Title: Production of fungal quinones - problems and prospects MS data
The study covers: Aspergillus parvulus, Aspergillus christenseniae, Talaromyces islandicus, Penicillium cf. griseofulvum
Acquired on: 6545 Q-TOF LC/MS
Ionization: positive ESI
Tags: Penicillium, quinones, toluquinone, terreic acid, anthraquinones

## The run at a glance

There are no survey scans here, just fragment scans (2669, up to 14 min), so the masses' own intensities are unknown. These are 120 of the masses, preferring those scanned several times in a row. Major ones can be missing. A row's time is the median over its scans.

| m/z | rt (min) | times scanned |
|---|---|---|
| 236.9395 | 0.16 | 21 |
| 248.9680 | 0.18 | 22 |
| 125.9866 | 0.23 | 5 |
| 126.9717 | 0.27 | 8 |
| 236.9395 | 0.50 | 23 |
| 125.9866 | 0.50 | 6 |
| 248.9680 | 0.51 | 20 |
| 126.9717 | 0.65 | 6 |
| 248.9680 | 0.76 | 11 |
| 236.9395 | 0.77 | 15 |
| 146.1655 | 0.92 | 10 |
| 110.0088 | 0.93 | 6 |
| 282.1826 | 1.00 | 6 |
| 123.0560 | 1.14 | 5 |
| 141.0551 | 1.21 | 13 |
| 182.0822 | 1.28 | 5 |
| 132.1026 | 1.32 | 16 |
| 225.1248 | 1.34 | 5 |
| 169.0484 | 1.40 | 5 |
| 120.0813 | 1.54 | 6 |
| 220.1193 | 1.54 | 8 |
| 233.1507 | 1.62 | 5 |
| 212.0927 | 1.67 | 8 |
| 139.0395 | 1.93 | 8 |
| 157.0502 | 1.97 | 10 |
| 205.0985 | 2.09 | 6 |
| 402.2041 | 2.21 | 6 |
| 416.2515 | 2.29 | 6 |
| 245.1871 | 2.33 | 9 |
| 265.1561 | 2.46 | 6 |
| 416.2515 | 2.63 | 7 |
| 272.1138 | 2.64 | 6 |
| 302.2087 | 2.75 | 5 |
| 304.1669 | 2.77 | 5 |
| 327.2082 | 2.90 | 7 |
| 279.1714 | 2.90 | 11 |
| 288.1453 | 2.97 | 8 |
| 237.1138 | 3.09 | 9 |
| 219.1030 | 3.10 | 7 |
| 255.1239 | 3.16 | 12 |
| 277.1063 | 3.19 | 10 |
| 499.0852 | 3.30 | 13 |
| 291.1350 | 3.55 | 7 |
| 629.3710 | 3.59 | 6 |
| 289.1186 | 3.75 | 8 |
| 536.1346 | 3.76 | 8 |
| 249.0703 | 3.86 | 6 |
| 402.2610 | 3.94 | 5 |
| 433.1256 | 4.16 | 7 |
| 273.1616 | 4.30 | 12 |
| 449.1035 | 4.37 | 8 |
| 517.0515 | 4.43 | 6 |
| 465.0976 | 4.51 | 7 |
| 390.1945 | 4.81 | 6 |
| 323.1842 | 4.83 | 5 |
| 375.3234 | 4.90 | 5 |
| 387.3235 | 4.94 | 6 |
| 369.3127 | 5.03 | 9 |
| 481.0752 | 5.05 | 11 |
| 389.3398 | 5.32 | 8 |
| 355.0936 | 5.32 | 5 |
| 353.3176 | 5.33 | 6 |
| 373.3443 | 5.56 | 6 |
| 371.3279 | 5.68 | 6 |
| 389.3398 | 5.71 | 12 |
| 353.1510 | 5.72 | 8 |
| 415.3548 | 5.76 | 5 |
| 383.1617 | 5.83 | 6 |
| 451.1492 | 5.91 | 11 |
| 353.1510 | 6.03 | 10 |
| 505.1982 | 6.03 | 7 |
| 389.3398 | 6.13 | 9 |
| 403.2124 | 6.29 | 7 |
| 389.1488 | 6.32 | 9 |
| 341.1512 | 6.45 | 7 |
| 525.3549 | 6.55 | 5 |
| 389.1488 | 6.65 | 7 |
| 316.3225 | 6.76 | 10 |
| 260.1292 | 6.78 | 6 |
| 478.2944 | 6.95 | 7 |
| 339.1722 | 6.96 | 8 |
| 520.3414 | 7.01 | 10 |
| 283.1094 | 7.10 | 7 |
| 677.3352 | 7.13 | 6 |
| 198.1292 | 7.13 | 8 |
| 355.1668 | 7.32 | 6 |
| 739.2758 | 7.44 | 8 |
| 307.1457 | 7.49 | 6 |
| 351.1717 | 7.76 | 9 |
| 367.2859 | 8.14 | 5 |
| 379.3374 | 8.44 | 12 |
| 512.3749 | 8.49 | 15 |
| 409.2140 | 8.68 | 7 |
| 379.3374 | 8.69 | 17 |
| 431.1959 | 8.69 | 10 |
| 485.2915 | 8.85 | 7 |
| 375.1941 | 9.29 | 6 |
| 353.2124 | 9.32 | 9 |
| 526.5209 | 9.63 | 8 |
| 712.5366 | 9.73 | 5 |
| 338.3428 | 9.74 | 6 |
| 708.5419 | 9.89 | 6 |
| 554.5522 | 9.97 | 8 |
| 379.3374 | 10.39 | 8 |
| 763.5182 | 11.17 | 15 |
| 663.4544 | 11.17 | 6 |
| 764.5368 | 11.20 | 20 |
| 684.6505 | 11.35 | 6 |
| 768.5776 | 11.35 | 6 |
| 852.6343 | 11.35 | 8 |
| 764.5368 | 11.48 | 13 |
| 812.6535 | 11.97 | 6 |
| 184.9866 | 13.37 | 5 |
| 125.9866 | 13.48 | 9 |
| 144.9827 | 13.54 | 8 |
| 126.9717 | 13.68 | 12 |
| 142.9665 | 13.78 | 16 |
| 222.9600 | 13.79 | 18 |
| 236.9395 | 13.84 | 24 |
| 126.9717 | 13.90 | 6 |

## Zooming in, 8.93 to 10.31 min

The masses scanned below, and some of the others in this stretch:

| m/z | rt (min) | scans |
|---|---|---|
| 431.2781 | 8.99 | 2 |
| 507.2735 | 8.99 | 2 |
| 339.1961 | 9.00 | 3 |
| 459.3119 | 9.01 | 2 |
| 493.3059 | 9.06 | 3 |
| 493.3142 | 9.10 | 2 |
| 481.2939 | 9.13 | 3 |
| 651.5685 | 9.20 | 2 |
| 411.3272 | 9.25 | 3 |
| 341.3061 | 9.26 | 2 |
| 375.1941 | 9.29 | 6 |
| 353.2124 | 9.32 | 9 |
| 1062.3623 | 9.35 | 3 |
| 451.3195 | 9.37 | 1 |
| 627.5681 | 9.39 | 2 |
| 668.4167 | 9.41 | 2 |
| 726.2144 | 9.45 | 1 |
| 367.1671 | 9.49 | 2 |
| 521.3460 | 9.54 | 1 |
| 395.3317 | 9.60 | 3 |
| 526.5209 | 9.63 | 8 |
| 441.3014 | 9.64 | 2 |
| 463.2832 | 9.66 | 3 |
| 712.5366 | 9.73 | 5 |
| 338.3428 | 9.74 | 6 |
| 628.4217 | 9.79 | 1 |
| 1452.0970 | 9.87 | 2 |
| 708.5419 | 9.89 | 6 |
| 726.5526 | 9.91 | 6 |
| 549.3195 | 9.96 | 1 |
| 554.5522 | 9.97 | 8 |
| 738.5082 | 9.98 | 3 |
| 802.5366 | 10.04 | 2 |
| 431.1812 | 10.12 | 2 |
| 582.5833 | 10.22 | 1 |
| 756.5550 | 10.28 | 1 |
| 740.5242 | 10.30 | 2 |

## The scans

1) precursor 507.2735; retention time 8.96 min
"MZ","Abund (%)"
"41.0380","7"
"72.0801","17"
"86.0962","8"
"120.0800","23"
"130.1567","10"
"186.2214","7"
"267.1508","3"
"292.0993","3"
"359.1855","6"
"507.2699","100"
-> Small ions: 120.0800 C8H10N+, 86.0962 C5H12N+, 72.0801 C4H10N+, 41.0380 C3H5+.

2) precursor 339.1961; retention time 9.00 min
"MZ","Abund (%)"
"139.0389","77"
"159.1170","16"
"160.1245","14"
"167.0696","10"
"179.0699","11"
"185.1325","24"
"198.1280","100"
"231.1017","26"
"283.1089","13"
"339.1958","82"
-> Composition C22H27O3+; not identified further. This scan alone may not settle the call. Estimated probability 0.92.
Fragment ions: 339.1958: precursor; 231.1017: C14H15O3+; 185.1325: C14H17+; 179.0699: C10H11O3+; 167.0696: C9H11O3+; 160.1245: C12H16+•; 159.1170: C12H15+; 139.0389: C7H7O3+

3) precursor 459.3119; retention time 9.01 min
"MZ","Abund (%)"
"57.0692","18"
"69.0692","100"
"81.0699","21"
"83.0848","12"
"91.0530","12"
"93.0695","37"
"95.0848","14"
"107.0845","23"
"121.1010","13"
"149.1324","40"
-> Ion formula probably C28H43O5+. Estimated probability 0.69.
Fragment ions: 149.1324: C11H17+; 121.1010: C9H13+; 107.0845: C8H11+; 95.0848: C7H11+; 93.0695: C7H9+; 91.0530: C7H7+; 83.0848: C6H11+; 81.0699: C6H9+; 69.0692: C5H9+; 57.0692: C4H9+

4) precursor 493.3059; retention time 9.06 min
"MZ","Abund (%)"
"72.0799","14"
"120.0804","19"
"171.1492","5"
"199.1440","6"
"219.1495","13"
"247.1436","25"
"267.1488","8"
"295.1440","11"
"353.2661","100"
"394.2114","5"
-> Small ions: 120.0804 C8H10N+, 72.0799 C4H10N+.

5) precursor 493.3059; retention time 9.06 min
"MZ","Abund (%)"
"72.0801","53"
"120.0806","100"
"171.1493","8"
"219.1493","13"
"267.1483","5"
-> Small ions: 171.1493 C9H19N2O+, 120.0806 C8H10N+, 72.0801 C4H10N+.

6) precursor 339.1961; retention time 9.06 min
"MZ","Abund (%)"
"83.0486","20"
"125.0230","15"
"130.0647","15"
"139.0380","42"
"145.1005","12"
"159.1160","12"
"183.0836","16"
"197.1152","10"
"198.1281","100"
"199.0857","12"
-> Ion formula probably C22H27O3+. This scan alone may not settle the call. Much of the strong signal is not assigned to this ion.

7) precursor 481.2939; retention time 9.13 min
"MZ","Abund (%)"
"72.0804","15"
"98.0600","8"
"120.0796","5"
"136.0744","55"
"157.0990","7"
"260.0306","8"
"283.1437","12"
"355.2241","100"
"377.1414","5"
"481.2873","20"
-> C28H42NaO5+; most likely C28H42O5 as [M+Na]+. No structure assigned. Estimated probability 0.76. Likely class: Prenol lipids. This scan alone may not settle the call.
Structure candidates for C28H42O5 [M+Na]+, most likely first: Chaxine B, CC(C)C(C)C=CC(C)C1CCC2C(=CC(=O)OC3(C)CCC(O)CC3=O)C(=O)CCC21C, p=29%; CC(C)C(C)C=CC(C)C1CCC2C(=CC(=O)OC3CCC(C)(O)C(=O)C3)C(=O)CCC21C, p=4%; something else, p=67%

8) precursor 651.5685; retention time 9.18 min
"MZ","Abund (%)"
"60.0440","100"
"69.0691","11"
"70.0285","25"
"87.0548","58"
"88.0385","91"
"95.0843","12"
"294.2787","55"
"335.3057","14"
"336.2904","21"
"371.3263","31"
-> Small ions: 88.0385 C3H6NO2+, 87.0548 C3H7N2O+, 70.0285 C3H4NO+, 69.0691 C5H9+, 60.0440 C2H6NO+. Formula candidates: C39H75N2O5+ 0.22.

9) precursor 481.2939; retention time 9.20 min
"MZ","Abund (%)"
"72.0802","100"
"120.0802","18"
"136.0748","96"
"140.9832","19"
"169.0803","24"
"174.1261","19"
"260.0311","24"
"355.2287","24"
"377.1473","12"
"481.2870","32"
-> Small ions: 120.0802 C8H10N+, 72.0802 C4H10N+.

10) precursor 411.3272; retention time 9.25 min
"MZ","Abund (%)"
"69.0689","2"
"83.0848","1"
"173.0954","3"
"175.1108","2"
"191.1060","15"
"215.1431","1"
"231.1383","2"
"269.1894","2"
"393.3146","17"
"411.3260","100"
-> Composition C28H43O2+; not identified further. Estimated probability 1.00.
Fragment ions: 411.3260: precursor; 393.3146: C28H41O+ loss of H2O; 269.1894: C19H25O+; 231.1383: C15H19O2+; 215.1431: C15H19O+; 191.1060: C12H15O2+; 175.1108: C12H15O+; 173.0954: C12H13O+; 83.0848: C6H11+; 69.0689: C5H9+

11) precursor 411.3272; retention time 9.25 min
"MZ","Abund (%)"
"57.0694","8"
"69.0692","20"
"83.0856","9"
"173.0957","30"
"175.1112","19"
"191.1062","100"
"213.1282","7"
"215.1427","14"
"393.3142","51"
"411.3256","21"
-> Composition C28H43O2+; not identified further. Estimated probability 1.00. Likely class: Steroids and steroid derivatives.
Structure candidates, most likely first: C=C(CCC(C)C1CCC2C3=C(CCC21C)C1(C)CCC(O)CC1=CC3=O)C(C)C as [M+H]+ (in silico), p=10%; Ergosterol peroxide, CC(C)C(C)C=CC(C)C1CCC2C1(C)CCC1C23C=CC2(CC(O)CCC12C)OO3 as [M+H-H2O]+, p=4%; something else, p=86%
Fragment ions: 411.3256: precursor; 393.3142: C28H41O+ loss of H2O; 215.1427: C15H19O+; 213.1282: C15H17O+; 191.1062: C12H15O2+; 175.1112: C12H15O+; 173.0957: C12H13O+; 83.0856: C6H11+; 69.0692: C5H9+; 57.0694: C4H9+

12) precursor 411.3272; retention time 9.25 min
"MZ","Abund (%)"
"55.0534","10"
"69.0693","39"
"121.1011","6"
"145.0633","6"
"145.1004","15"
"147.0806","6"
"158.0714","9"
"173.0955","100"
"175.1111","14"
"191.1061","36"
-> C28H43O2+; most likely C28H42O2 as [M+H]+. No structure assigned. Estimated probability 0.90. Likely class: Steroids and steroid derivatives.
Structure candidates, most likely first: CC(C)C(C)C=CC(C)C1CCC2C3=C(CCC21C)C1(C)CCC(O)CC1=CC3=O as [M+H]+, p=38%; Ergosterol peroxide, CC(C)C(C)C=CC(C)C1CCC2C1(C)CCC1C23C=CC2(CC(O)CCC12C)OO3 as [M+H-H2O]+, p=5%; something else, p=57%
Fragment ions: 191.1061: C12H15O2+; 175.1111: C12H15O+; 173.0955: C12H13O+; 147.0806: C10H11O+; 145.1004: C11H13+; 145.0633: C10H9O+; 121.1011: C9H13+; 69.0693: C5H9+; 55.0534: C4H7+

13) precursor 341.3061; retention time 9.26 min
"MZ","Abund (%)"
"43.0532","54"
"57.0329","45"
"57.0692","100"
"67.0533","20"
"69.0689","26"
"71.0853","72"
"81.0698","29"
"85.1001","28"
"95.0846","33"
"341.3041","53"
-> Composition C21H41O3+; not identified further. Estimated probability 1.00. Likely class: Glycerolipids.
Fragment ions: 341.3041: precursor; 95.0846: C7H11+; 85.1001: C6H13+; 81.0698: C6H9+; 71.0853: C5H11+; 69.0689: C5H9+; 67.0533: C5H7+; 57.0692: C4H9+; 57.0329: C3H5O+; 43.0532: C3H7+

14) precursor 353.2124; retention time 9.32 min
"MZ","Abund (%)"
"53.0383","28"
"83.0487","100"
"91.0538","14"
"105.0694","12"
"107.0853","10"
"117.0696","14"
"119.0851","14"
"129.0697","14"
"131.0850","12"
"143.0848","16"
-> C23H29O3+; most likely C23H28O3 as [M+H]+. No structure assigned. Estimated probability 0.75.
Structure candidates for C23H28O3 [M+H]+, most likely first: Citreoviripyrone A, COc1cc(=O)oc(C=CC=CC2C(C)C3(C)C=C(C)C=C(C)C23)c1C, p=23%; Citreomontanin, CC=C(C)C=C(C)C=C(C)C=CC=CC=Cc1oc(=O)cc(OC)c1C, p=5%; COc1oc(CCC(C)=CC(C)=Cc2ccc(C)cc2)c(C)c(=O)c1C, p=4%; CCC=C(C)C=C(C)C=CC=CC=CC=Cc1oc(=O)cc(OC)c1C, p=4%; something else, p=64%
Fragment ions: 143.0848: C11H11+; 131.0850: C10H11+; 129.0697: C10H9+; 119.0851: C9H11+; 117.0696: C9H9+; 107.0853: C8H11+; 105.0694: C8H9+; 91.0538: C7H7+; 83.0487: C5H7O+; 53.0383: C4H5+

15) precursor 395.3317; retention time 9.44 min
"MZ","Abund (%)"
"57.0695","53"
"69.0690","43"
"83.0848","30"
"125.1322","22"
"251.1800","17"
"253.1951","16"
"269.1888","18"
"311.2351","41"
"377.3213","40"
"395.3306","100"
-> Composition C28H43O+; not identified further. Estimated probability 1.00. Likely class: Steroids and steroid derivatives.
Fragment ions: 395.3306: precursor; 377.3213: C28H41+ loss of H2O; 311.2351: C22H31O+ loss of C6H12; 269.1888: C19H25O+; 253.1951: C19H25+; 251.1800: C19H23+; 125.1322: C9H17+; 83.0848: C6H11+; 69.0690: C5H9+; 57.0695: C4H9+

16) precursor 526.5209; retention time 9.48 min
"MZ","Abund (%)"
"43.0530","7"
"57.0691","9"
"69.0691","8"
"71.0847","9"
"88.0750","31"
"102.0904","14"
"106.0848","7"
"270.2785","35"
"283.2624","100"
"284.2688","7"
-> Composition C33H68NO3+; not identified further. Estimated probability 0.98.
Fragment ions: 283.2624: C18H35O2+; 270.2785: C17H36NO+; 71.0847: C5H11+; 69.0691: C5H9+; 57.0691: C4H9+

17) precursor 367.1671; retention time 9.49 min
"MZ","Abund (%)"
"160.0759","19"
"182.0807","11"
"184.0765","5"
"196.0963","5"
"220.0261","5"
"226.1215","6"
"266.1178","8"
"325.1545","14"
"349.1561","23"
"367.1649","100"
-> C21H23N2O4+; most likely C21H22N2O4 as [M+H]+. No structure assigned. Estimated probability 0.94. Likely class: Isoindoles and derivatives.
Structure candidates for C21H22N2O4 [M+H]+, most likely first: Speradine a, CC(=O)C1=C(O)C2C3C4C(=O)N(C)c5cccc(c54)CC3C(C)(C)N2C1=O, p=39%; something else, p=61%
Fragment ions: 367.1649: precursor; 349.1561: C21H21N2O3+ loss of H2O; 325.1545: C19H21N2O3+ loss of C2H2O; 266.1178: C17H16NO2+; 226.1215: C15H16NO+; 196.0963: C10H14NO3+; 184.0765: C12H10NO+; 182.0807: C9H12NO3+; 160.0759: C10H10NO+

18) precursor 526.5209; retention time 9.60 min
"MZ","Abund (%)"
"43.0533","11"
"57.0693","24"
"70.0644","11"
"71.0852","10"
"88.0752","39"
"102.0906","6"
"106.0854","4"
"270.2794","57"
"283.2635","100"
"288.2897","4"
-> Composition C33H68NO3+; not identified further. Estimated probability 0.98.
Fragment ions: 288.2897: C17H38NO2+; 283.2635: C18H35O2+; 270.2794: C17H36NO+; 71.0852: C5H11+; 57.0693: C4H9+; 43.0533: C3H7+

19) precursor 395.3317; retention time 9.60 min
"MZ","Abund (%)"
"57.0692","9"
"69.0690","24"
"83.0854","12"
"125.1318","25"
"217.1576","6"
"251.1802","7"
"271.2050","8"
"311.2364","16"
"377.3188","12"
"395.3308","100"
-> Composition C28H43O+; not identified further. Estimated probability 1.00. Likely class: Steroids and steroid derivatives.
Fragment ions: 395.3308: precursor; 377.3188: C28H41+ loss of H2O; 311.2364: C22H31O+ loss of C6H12; 271.2050: C19H27O+; 251.1802: C19H23+; 217.1576: C15H21O+; 125.1318: C9H17+; 83.0854: C6H11+; 69.0690: C5H9+; 57.0692: C4H9+

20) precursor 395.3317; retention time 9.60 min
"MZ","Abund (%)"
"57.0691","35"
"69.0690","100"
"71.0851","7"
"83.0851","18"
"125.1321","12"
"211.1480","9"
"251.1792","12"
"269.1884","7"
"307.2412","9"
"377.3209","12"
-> Composition C28H43O+; not identified further. Estimated probability 1.00. Likely class: Steroids and steroid derivatives.
Fragment ions: 377.3209: C28H41+ loss of H2O; 307.2412: C23H31+ loss of C5H12O; 269.1884: C19H25O+; 251.1792: C19H23+; 211.1480: C16H19+; 125.1321: C9H17+; 83.0851: C6H11+; 71.0851: C5H11+; 69.0690: C5H9+; 57.0691: C4H9+

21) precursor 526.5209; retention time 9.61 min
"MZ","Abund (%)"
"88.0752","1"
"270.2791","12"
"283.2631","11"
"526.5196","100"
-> Composition C33H68NO3+; not identified further. Estimated probability 0.98.
Structure candidates for C33H67NO3 [M+H]+, most likely first: N-(2-hydroxyethyl)-N-(2-hydroxypentadecyl)hexadecanamide, CCCCCCCCCCCCCCCC(=O)N(CCO)CC(O)CCCCCCCCCCCCC, p=5%; N-(1,4-dihydroxyheptadecan-3-yl)hexadecanamide, CCCCCCCCCCCCCCCC(=O)NC(CCO)C(O)CCCCCCCCCCCCC, p=4%; N-(2,3-dihydroxypropyl)-N-tetradecylhexadecanamide, CCCCCCCCCCCCCCCC(=O)N(CCCCCCCCCCCCCC)CC(O)CO, p=4%; something else, p=87%
Fragment ions: 526.5196: precursor; 283.2631: C18H35O2+; 270.2791: C17H36NO+; 88.0752: C4H10NO+

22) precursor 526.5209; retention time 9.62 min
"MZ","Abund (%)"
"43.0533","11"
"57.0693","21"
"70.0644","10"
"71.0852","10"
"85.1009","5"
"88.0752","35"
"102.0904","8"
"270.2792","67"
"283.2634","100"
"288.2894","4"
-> Composition C33H68NO3+; not identified further. Estimated probability 0.98.
Fragment ions: 288.2894: C17H38NO2+; 283.2634: C18H35O2+; 270.2792: C17H36NO+; 85.1009: C6H13+; 71.0852: C5H11+; 57.0693: C4H9+; 43.0533: C3H7+

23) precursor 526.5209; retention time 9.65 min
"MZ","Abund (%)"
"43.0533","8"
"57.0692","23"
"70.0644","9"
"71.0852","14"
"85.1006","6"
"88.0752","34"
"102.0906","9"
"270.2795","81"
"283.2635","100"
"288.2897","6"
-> Composition C33H68NO3+; not identified further. Estimated probability 0.98.
Fragment ions: 288.2897: C17H38NO2+; 283.2635: C18H35O2+; 270.2795: C17H36NO+; 85.1006: C6H13+; 71.0852: C5H11+; 57.0692: C4H9+; 43.0533: C3H7+

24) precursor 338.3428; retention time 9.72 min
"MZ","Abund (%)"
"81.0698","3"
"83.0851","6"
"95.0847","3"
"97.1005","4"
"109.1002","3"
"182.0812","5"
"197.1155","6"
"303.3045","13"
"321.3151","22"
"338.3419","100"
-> C22H44NO+; most likely C22H43NO as [M+H]+. No structure assigned. Estimated probability 0.96. Likely class: Fatty Acyls.
Fragment ions: 338.3419: precursor; 321.3151: C22H41O+ loss of NH3; 303.3045: C22H39+ loss of H2O + NH3; 109.1002: C8H13+; 97.1005: C7H13+; 95.0847: C7H11+; 83.0851: C6H11+; 81.0698: C6H9+

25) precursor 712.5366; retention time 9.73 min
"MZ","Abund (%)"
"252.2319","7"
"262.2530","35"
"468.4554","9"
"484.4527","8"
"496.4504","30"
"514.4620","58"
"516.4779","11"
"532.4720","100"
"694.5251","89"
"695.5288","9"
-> [M+H]+ of HexCer 34:3;O3, C40H73NO9. Estimated probability 0.97.
Fragment ions: 694.5251: C40H72NO8+ loss of H2O; 532.4720: C34H62NO3+; 516.4779: C34H62NO2+; 514.4620: C34H60NO2+; 484.4527: C33H58NO+; 468.4554: C33H58N+; 262.2530: C18H32N+; 252.2319: C16H30NO+

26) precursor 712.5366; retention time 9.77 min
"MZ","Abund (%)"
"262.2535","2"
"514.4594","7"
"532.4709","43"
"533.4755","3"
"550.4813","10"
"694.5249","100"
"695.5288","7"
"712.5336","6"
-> C40H74NO9+; most likely C40H73NO9 as [M+H]+. No structure assigned. Estimated probability 0.98. Likely class: Sphingolipids.
Fragment ions: 712.5336: precursor; 694.5249: C40H72NO8+ loss of H2O; 550.4813: C34H64NO4+; 532.4709: C34H62NO3+; 514.4594: C34H60NO2+

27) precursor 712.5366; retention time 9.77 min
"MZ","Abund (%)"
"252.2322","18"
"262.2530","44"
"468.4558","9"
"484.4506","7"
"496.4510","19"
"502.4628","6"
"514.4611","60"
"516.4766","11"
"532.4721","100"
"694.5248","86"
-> [M+H]+ of HexCer 34:3;O3, C40H73NO9. Estimated probability 0.97.
Fragment ions: 694.5248: C40H72NO8+ loss of H2O; 532.4721: C34H62NO3+; 516.4766: C34H62NO2+; 514.4611: C34H60NO2+; 502.4628: C33H60NO2+; 484.4506: C33H58NO+; 468.4558: C33H58N+; 262.2530: C18H32N+; 252.2322: C16H30NO+

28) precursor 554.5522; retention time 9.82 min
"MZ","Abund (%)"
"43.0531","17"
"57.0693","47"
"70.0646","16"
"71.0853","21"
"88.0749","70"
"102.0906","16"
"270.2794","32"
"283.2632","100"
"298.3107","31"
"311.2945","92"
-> Composition C35H72NO3+; not identified further. Estimated probability 0.99.
Fragment ions: 311.2945: C20H39O2+; 298.3107: C19H40NO+; 283.2632: C18H35O2+; 270.2794: C17H36NO+; 71.0853: C5H11+; 57.0693: C4H9+; 43.0531: C3H7+

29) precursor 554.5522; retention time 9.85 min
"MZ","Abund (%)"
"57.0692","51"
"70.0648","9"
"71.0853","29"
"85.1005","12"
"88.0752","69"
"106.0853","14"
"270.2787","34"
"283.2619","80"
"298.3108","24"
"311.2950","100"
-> Composition C35H72NO3+; not identified further. Estimated probability 0.99.
Fragment ions: 311.2950: C20H39O2+; 298.3108: C19H40NO+; 283.2619: C18H35O2+; 270.2787: C17H36NO+; 85.1005: C6H13+; 71.0853: C5H11+; 57.0692: C4H9+

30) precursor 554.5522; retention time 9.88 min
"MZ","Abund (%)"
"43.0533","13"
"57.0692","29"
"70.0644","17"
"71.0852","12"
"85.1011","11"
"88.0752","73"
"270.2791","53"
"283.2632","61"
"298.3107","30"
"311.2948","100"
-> Composition C35H72NO3+; not identified further. Estimated probability 0.99.
Fragment ions: 311.2948: C20H39O2+; 298.3107: C19H40NO+; 283.2632: C18H35O2+; 270.2791: C17H36NO+; 85.1011: C6H13+; 71.0852: C5H11+; 57.0692: C4H9+; 43.0533: C3H7+

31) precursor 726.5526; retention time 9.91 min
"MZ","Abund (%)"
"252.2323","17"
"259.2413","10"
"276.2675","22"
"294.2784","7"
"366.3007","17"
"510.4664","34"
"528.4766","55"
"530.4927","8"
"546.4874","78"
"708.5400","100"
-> Probably HexCer 35:3;O3, C41H75NO9, as [M+H]+. Estimated probability 0.88.
Fragment ions: 708.5400: C41H74NO8+ loss of H2O; 546.4874: C35H64NO3+; 530.4927: C35H64NO2+; 528.4766: C35H62NO2+; 366.3007: C22H40NO3+; 294.2784: C19H36NO+; 276.2675: C19H34N+; 259.2413: C19H31+; 252.2323: C16H30NO+

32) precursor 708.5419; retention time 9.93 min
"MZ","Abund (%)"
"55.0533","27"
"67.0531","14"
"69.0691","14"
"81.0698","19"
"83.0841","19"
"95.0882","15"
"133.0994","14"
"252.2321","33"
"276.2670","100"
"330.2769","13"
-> Appears at about the same time as scan 31, and the two masses fit one molecule, C41H75NO9, as [M+H]+ there and [M+H-H2O]+ here. That would make the ion C41H74NO8+.
Fragment ions: 330.2769: C22H36NO+; 276.2670: C19H34N+; 252.2321: C16H30NO+; 81.0698: C6H9+; 69.0691: C5H9+; 67.0531: C5H7+; 55.0533: C4H7+

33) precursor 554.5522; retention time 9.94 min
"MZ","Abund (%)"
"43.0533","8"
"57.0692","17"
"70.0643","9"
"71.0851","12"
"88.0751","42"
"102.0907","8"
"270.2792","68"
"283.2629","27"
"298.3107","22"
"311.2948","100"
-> Composition C35H72NO3+; not identified further. Estimated probability 0.99.
Fragment ions: 311.2948: C20H39O2+; 298.3107: C19H40NO+; 283.2629: C18H35O2+; 270.2792: C17H36NO+; 71.0851: C5H11+; 57.0692: C4H9+; 43.0533: C3H7+

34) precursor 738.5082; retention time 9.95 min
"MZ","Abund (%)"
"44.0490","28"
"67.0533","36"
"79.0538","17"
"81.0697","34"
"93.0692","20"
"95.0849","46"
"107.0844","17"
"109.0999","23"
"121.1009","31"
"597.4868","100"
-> PE 36:5, C41H72NO8P, [M+H]+; phosphatidylethanolamine by its class-specific fragments.
Fragment ions: 597.4868: C39H65O4+; 121.1009: C9H13+; 109.0999: C8H13+; 107.0844: C8H11+; 95.0849: C7H11+; 93.0692: C7H9+; 81.0697: C6H9+; 79.0538: C6H7+; 67.0533: C5H7+; 44.0490: C2H6N+

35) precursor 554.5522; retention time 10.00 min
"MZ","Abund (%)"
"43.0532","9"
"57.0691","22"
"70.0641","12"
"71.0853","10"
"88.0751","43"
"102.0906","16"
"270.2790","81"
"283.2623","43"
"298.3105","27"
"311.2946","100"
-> Composition C35H72NO3+; not identified further. Estimated probability 0.99.
Fragment ions: 311.2946: C20H39O2+; 298.3105: C19H40NO+; 283.2623: C18H35O2+; 270.2790: C17H36NO+; 71.0853: C5H11+; 57.0691: C4H9+; 43.0532: C3H7+

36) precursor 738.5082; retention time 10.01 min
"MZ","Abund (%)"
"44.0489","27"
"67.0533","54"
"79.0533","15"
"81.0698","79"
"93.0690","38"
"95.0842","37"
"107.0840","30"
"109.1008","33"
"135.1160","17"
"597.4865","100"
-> Fragments are those of a phosphatidylethanolamine. Mass fits PE 36:5, C41H72NO8P, as [M+H]+. Sum composition; the individual chains are not resolved.
Fragment ions: 597.4865: C39H65O4+; 135.1160: C10H15+; 109.1008: C8H13+; 95.0842: C7H11+; 93.0690: C7H9+; 81.0698: C6H9+; 79.0533: C6H7+; 67.0533: C5H7+; 44.0489: C2H6N+

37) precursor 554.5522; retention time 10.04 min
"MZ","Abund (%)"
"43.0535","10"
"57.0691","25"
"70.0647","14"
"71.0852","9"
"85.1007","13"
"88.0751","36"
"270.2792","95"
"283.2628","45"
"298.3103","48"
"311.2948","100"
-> Composition C35H72NO3+; not identified further. Estimated probability 0.99.
Fragment ions: 311.2948: C20H39O2+; 298.3103: C19H40NO+; 283.2628: C18H35O2+; 270.2792: C17H36NO+; 85.1007: C6H13+; 71.0852: C5H11+; 57.0691: C4H9+; 43.0535: C3H7+

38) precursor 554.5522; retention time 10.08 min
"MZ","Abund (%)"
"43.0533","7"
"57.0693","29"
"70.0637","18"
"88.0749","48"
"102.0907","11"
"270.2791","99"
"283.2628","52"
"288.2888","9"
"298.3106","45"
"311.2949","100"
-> Composition C35H72NO3+; not identified further. Estimated probability 0.99.
Fragment ions: 311.2949: C20H39O2+; 298.3106: C19H40NO+; 288.2888: C17H38NO2+; 283.2628: C18H35O2+; 270.2791: C17H36NO+; 57.0693: C4H9+; 43.0533: C3H7+

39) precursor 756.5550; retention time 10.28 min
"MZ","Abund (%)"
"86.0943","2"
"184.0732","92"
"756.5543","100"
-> Lipid: PC 34:3 (C42H78NO8P, [M+H]+). Sum composition; the individual chains are not resolved.
Fragment ions: 756.5543: precursor; 184.0732: C5H15NO4P+

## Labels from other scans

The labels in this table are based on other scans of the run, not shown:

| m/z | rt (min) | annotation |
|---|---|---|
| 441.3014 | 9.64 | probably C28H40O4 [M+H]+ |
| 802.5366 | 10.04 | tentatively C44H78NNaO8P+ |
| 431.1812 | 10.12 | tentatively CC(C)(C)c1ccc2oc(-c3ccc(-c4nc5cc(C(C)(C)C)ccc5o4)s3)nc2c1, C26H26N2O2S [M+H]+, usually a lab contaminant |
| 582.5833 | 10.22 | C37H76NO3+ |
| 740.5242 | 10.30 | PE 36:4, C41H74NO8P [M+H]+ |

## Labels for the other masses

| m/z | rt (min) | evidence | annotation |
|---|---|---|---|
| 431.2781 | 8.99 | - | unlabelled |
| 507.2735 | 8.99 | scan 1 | unlabelled |
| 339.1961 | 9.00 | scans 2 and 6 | probably C22H27O3+ |
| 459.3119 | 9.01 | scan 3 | tentatively C28H43O5+ |
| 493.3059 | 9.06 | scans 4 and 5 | unlabelled |
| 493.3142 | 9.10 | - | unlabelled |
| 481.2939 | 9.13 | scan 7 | probably C28H42O5 [M+Na]+ |
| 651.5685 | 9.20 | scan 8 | unlabelled |
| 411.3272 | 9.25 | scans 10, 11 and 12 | probably C28H42O2 [M+H]+ |
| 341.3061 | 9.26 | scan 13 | C21H41O3+ |
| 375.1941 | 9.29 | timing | probably [M+Na]+ of the molecule that gives 353.2124 (C23H28O3) |
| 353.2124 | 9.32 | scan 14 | probably C23H28O3 [M+H]+ |
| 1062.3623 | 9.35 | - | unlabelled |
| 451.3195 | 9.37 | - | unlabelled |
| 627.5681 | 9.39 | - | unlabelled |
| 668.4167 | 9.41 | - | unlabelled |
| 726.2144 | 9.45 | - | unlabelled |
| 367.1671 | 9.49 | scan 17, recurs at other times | probably C21H22N2O4 [M+H]+ (perhaps background, or a peak's tail) |
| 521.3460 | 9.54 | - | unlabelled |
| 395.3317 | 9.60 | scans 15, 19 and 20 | C28H43O+ |
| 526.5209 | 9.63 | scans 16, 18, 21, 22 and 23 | C33H68NO3+ |
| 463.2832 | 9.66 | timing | probably [M+Na]+ of the molecule that gives 441.3014 (C28H40O4) |
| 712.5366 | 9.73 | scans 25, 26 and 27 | HexCer 34:3;O3, C40H73NO9 [M+H]+ |
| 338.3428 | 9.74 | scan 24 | probably C22H43NO [M+H]+ |
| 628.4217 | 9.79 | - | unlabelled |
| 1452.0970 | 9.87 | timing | probably [2M+H]+ of the molecule that gives 726.5526 (likely HexCer 35:3;O3) |
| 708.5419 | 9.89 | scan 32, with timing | probably [M+H-H2O]+ of the molecule that gives 726.5526 (likely HexCer 35:3;O3) |
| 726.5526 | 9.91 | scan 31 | likely HexCer 35:3;O3, C41H75NO9 [M+H]+ |
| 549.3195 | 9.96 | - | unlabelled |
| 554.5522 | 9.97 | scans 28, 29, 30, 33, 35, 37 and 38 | C35H72NO3+ |
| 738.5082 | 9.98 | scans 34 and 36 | PE 36:5, C41H72NO8P [M+H]+ |
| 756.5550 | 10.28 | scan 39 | PC 34:3, C42H78NO8P [M+H]+ |

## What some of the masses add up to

- At 9.32 min, 2 masses probably come from one molecule, C23H28O3: 353.2124 [M+H]+ and 375.1941 [M+Na]+.
- At 9.64 min, 2 masses probably come from one molecule, C28H40O4: 441.3014 [M+H]+ and 463.2832 [M+Na]+.
- At 9.91 min, 3 masses probably come from one molecule, likely HexCer 35:3;O3 (C41H75NO9): 726.5526 [M+H]+, 708.5419 [M+H-H2O]+ and 1452.0970 [2M+H]+.